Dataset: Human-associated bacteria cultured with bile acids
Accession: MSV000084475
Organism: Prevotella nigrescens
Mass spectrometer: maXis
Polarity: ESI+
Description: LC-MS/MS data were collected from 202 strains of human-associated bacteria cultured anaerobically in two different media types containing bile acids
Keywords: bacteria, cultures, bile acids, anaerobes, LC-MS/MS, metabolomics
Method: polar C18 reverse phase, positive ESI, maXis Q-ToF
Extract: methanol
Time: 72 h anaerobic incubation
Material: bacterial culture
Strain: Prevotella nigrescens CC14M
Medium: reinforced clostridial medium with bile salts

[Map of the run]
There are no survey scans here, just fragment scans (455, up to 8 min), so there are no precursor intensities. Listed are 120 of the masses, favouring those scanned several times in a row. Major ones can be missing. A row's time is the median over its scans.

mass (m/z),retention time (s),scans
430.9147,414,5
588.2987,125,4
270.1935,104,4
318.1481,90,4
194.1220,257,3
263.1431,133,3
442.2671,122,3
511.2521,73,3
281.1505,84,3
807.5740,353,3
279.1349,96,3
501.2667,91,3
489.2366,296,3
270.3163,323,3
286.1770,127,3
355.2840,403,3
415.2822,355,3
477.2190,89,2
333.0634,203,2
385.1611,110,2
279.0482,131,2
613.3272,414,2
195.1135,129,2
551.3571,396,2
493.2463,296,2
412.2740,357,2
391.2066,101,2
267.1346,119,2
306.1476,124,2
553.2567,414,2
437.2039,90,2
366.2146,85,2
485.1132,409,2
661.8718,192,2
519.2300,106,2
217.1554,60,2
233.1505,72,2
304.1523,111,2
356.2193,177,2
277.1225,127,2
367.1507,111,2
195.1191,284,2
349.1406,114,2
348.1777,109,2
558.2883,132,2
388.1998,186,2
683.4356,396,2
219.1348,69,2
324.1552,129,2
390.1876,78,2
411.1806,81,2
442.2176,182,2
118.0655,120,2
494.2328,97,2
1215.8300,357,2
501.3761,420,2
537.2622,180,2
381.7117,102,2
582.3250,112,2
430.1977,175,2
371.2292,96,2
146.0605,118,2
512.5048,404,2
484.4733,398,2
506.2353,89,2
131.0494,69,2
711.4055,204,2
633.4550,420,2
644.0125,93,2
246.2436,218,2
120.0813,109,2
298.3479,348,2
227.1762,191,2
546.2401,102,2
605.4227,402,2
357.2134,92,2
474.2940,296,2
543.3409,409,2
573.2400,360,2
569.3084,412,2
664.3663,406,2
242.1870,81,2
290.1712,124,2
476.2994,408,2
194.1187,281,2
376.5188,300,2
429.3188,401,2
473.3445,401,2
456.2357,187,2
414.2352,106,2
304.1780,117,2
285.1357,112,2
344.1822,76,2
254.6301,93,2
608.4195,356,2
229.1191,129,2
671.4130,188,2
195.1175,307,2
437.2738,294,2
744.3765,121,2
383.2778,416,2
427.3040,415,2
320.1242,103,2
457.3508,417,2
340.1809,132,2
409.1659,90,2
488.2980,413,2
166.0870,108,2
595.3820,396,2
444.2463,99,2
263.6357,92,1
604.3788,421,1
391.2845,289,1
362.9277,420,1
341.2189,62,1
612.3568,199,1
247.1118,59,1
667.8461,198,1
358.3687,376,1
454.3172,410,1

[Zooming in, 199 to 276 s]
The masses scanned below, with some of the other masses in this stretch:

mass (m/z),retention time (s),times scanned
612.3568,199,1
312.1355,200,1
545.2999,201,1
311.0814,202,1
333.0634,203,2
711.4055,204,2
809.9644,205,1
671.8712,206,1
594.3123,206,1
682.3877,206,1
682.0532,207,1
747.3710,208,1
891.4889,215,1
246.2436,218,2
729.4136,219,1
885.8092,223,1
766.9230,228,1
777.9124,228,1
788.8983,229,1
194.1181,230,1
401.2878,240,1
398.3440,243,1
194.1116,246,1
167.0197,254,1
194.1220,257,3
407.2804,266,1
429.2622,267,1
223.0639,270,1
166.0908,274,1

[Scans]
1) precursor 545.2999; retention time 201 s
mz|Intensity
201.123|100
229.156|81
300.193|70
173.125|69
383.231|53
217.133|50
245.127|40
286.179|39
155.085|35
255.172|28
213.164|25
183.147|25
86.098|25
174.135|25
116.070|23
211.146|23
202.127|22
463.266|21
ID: Low-mass fragments fit 155.085 C12H11+, 116.070 C5H10NO2+.

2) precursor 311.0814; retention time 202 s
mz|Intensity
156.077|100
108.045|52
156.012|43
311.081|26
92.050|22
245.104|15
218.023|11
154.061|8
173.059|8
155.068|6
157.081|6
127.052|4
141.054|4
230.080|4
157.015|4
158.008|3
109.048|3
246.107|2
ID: Likely Sulfadimethoxine, COc1cc(NS(=O)(=O)c2ccc(N)cc2)nc(OC)n1 (C12H14N4O4S, [M+H]+).
Peak assignments: 92.050 C6H6N+ from *c1ccc(N)cc1; 108.045 C6H6NO+; 154.061 C6H8N3O2+ from *Nc1cc(OC)nc(OC)n1; 156.012 C6H6NO2S+ from *S(=O)(=O)c1ccc(N)cc1; 156.077 C6H10N3O2+ from *Nc1cc(OC)nc(OC)n1; 218.023 C6H8N3O4S+ from *S(=O)(=O)Nc1cc(OC)nc(OC)n1; 245.104 C12H13N4O2+ (loss of H2O2S); 311.081 C12H15N4O4S+ precursor
Chance of each structure for C12H14N4O4S [M+H]+: 79% Sulfadimethoxine, COc1cc(NS(=O)(=O)c2ccc(N)cc2)nc(OC)n1; 9% sulphamoprine, COc1cc(OC)nc(NS(=O)(=O)c2ccc(N)cc2)n1; 5% Sulfadoxine, COc1ncnc(NS(=O)(=O)c2ccc(N)cc2)c1OC; 7% something else

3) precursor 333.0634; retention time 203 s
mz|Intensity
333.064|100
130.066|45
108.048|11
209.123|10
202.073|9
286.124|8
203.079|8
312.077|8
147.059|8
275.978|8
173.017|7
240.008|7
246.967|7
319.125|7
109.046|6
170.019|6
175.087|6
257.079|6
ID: Appears at about the same time as scan 2, and together they fit one molecule, C12H14N4O4S, as [M+H]+ there and [M+Na]+ here. The ion is then C12H14N4NaO4S+.

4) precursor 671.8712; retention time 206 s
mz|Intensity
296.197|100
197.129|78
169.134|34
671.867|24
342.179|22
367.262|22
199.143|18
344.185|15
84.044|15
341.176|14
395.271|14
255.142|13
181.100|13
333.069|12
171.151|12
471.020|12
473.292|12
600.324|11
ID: Low-mass fragments fit 169.134 C9H17N2O+, 84.044 C4H6NO+.

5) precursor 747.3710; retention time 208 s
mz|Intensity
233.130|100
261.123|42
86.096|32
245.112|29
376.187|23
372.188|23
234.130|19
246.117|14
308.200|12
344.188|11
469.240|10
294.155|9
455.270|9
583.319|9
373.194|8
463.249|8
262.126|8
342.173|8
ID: Likely formula C39H50N6O9 ([M+H]+, ion C39H51N6O9+). A better scan would help confirm this.
Peak assignments: 86.096 C5H12N+; 245.112 C10H17N2O5+; 261.123 C14H17N2O3+; 372.188 C15H26N5O6+; 376.187 C19H26N3O5+

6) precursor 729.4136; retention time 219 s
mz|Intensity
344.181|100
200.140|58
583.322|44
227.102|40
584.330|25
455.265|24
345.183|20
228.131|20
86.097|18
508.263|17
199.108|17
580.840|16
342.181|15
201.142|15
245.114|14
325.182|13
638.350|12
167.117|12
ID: Neutral losses: C3H9NO2 to 638.350. Low-mass fragments fit 86.097 C5H12N+.

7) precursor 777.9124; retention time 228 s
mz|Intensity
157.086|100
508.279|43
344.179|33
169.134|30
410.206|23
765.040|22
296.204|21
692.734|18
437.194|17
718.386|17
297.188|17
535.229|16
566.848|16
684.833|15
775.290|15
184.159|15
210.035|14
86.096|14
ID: Low-mass fragments fit 169.134 C9H17N2O+, 86.096 C5H12N+.

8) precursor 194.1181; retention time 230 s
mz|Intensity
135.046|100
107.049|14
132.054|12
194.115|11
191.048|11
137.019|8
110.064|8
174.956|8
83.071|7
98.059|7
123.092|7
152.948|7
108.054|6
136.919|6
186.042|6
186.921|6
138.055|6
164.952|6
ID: Best ion formula, uncertain: C11H16NO2+. Some main peaks are unassigned, so the spectrum may be mixed.

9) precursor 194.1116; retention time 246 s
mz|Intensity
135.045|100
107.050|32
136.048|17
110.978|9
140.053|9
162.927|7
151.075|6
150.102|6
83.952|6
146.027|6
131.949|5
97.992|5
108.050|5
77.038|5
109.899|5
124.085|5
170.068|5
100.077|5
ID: No annotation.

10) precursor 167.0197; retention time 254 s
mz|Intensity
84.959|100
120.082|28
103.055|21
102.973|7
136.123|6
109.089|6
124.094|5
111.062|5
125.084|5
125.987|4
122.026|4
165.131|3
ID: Likely inorganic or metal-containing ion.

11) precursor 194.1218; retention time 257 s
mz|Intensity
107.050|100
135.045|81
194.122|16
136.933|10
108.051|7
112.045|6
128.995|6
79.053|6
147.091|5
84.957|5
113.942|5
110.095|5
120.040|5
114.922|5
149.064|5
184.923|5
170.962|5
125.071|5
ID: Unknown.

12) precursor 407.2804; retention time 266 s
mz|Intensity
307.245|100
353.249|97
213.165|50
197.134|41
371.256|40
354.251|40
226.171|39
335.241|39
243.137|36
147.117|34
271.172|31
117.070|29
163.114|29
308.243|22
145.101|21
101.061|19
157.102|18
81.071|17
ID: Likely formula C24H38O5 ([M+H]+, ion C24H39O5+).

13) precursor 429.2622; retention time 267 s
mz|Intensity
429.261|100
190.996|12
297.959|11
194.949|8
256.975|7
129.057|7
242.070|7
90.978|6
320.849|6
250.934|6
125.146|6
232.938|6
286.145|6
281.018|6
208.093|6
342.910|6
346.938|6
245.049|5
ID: Comes out with scan 12, and together they fit one molecule, C24H38O5, as [M+H]+ there and [M+Na]+ here. So this ion is probably C24H38NaO5+.

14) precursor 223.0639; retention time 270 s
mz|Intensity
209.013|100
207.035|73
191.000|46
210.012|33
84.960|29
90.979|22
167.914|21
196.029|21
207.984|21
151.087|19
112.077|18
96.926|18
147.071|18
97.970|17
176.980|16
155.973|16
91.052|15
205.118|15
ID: Best ion formula, uncertain: C9H19S3+. A better scan would help confirm this. Some main peaks are unassigned, so the spectrum may be mixed.

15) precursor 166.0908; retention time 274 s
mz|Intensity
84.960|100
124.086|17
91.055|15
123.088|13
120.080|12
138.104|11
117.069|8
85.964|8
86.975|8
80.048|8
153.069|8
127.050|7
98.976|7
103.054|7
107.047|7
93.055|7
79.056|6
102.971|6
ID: Unassigned.

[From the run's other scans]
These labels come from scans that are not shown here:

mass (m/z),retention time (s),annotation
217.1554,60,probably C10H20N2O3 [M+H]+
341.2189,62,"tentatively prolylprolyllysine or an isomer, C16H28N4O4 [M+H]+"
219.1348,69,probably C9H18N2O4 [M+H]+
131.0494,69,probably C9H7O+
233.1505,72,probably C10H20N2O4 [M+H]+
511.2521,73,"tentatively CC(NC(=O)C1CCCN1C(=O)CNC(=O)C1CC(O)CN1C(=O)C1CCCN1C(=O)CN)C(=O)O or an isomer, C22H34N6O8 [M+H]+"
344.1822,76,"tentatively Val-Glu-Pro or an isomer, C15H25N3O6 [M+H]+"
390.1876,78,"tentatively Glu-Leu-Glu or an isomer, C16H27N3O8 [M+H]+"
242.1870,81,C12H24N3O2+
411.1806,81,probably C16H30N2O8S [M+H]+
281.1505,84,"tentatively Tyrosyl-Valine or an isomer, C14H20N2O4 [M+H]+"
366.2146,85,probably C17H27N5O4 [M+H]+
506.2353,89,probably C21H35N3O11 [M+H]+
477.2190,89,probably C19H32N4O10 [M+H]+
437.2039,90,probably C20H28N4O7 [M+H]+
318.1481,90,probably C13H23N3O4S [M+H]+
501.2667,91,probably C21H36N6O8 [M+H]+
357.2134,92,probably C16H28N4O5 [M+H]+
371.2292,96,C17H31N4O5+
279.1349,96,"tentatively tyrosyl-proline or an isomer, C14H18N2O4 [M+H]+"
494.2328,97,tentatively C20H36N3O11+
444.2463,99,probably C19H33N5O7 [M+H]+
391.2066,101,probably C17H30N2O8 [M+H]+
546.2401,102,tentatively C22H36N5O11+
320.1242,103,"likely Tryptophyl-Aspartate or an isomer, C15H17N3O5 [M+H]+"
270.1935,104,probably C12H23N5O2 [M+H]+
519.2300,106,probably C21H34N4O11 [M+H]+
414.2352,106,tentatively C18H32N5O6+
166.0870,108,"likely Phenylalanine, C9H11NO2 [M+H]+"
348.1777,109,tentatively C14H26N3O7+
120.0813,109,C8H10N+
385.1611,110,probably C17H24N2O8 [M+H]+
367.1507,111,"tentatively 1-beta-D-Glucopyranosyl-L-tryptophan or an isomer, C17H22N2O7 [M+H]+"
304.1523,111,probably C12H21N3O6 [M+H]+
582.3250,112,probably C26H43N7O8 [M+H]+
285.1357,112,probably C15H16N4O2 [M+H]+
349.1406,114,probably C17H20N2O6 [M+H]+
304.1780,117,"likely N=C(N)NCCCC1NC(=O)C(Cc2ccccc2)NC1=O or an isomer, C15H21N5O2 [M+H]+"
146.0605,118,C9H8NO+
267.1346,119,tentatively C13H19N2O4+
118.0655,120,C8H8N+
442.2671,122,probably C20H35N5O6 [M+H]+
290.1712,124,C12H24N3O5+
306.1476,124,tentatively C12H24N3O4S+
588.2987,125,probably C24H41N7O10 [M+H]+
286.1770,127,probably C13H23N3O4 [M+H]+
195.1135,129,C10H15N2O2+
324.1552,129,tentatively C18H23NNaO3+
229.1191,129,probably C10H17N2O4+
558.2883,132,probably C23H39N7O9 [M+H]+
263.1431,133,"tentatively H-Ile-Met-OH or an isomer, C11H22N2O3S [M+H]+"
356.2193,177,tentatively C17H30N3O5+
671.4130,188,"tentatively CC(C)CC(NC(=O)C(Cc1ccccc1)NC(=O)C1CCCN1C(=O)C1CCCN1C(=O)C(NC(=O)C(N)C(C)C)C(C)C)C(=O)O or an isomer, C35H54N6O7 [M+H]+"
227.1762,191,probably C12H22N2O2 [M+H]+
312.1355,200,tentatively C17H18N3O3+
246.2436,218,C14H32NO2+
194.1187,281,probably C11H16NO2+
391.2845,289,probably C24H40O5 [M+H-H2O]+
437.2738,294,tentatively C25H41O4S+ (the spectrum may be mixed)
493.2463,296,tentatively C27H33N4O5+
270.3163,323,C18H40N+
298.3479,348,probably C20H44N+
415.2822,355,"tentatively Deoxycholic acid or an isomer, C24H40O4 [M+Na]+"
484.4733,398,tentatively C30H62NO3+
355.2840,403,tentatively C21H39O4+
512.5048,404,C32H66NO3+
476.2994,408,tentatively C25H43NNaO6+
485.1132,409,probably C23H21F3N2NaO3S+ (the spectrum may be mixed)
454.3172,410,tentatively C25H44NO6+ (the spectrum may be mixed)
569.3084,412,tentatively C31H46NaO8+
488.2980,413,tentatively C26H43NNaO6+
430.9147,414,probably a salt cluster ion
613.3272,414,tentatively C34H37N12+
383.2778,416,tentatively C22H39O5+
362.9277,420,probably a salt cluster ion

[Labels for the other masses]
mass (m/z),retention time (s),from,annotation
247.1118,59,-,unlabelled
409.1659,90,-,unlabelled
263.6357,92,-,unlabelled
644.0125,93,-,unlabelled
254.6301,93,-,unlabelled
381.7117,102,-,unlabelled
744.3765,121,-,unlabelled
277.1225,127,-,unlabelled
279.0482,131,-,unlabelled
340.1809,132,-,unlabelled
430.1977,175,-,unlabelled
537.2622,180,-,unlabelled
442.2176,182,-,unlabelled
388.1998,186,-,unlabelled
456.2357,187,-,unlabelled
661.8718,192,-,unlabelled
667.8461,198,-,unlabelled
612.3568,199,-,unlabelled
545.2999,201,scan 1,unlabelled
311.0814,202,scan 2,"likely Sulfadimethoxine, C12H14N4O4S [M+H]+, often an added standard"
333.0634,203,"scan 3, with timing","probably [M+Na]+ of the molecule that gives 311.0814 (likely Sulfadimethoxine), often an added standard"
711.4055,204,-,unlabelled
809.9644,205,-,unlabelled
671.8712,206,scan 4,unlabelled
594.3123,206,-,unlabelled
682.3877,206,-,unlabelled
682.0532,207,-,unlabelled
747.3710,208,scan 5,probably C39H50N6O9 [M+H]+
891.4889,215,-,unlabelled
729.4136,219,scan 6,unlabelled
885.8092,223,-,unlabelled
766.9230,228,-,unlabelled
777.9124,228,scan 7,unlabelled
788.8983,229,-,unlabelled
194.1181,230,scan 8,tentatively C11H16NO2+ (the spectrum may be mixed)
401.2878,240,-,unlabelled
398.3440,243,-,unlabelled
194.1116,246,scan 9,unlabelled
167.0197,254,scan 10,probably an inorganic or metal-containing ion
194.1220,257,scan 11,unlabelled
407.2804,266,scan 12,probably C24H38O5 [M+H]+
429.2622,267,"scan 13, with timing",probably [M+Na]+ of the molecule that gives 407.2804 (C24H38O5)
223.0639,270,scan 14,tentatively C9H19S3+ (the spectrum may be mixed)
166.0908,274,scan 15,unlabelled
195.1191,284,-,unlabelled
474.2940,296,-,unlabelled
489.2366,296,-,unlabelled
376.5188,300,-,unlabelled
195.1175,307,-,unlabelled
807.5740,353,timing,probably [2M+Na]+ of the molecule that gives 415.2822 (tentatively Deoxycholic acid or an isomer)
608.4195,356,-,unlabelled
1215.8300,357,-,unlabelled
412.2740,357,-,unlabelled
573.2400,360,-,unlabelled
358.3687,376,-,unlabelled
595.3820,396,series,"probably an ethoxylated polymer, one of a series with steps of C2H4O"
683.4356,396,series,"probably an ethoxylated polymer, one of a series with steps of C2H4O"
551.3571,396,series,"probably an ethoxylated polymer, one of a series with steps of C2H4O"
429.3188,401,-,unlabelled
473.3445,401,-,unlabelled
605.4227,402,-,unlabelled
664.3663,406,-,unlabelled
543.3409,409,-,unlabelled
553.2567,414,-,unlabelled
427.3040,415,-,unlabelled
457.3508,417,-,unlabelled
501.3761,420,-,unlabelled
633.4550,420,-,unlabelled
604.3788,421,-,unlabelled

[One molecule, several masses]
- At 202 s, 2 masses probably come from one molecule, likely Sulfadimethoxine (C12H14N4O4S), often an added standard: 311.0814 [M+H]+ and 333.0634 [M+Na]+.
- At 266 s, 2 masses probably come from one molecule, C24H38O5: 407.2804 [M+H]+ and 429.2622 [M+Na]+.
- At 355 s, 2 masses probably come from one molecule, tentatively Deoxycholic acid or an isomer (C24H40O4): 415.2822 [M+Na]+ and 807.5740 [2M+Na]+.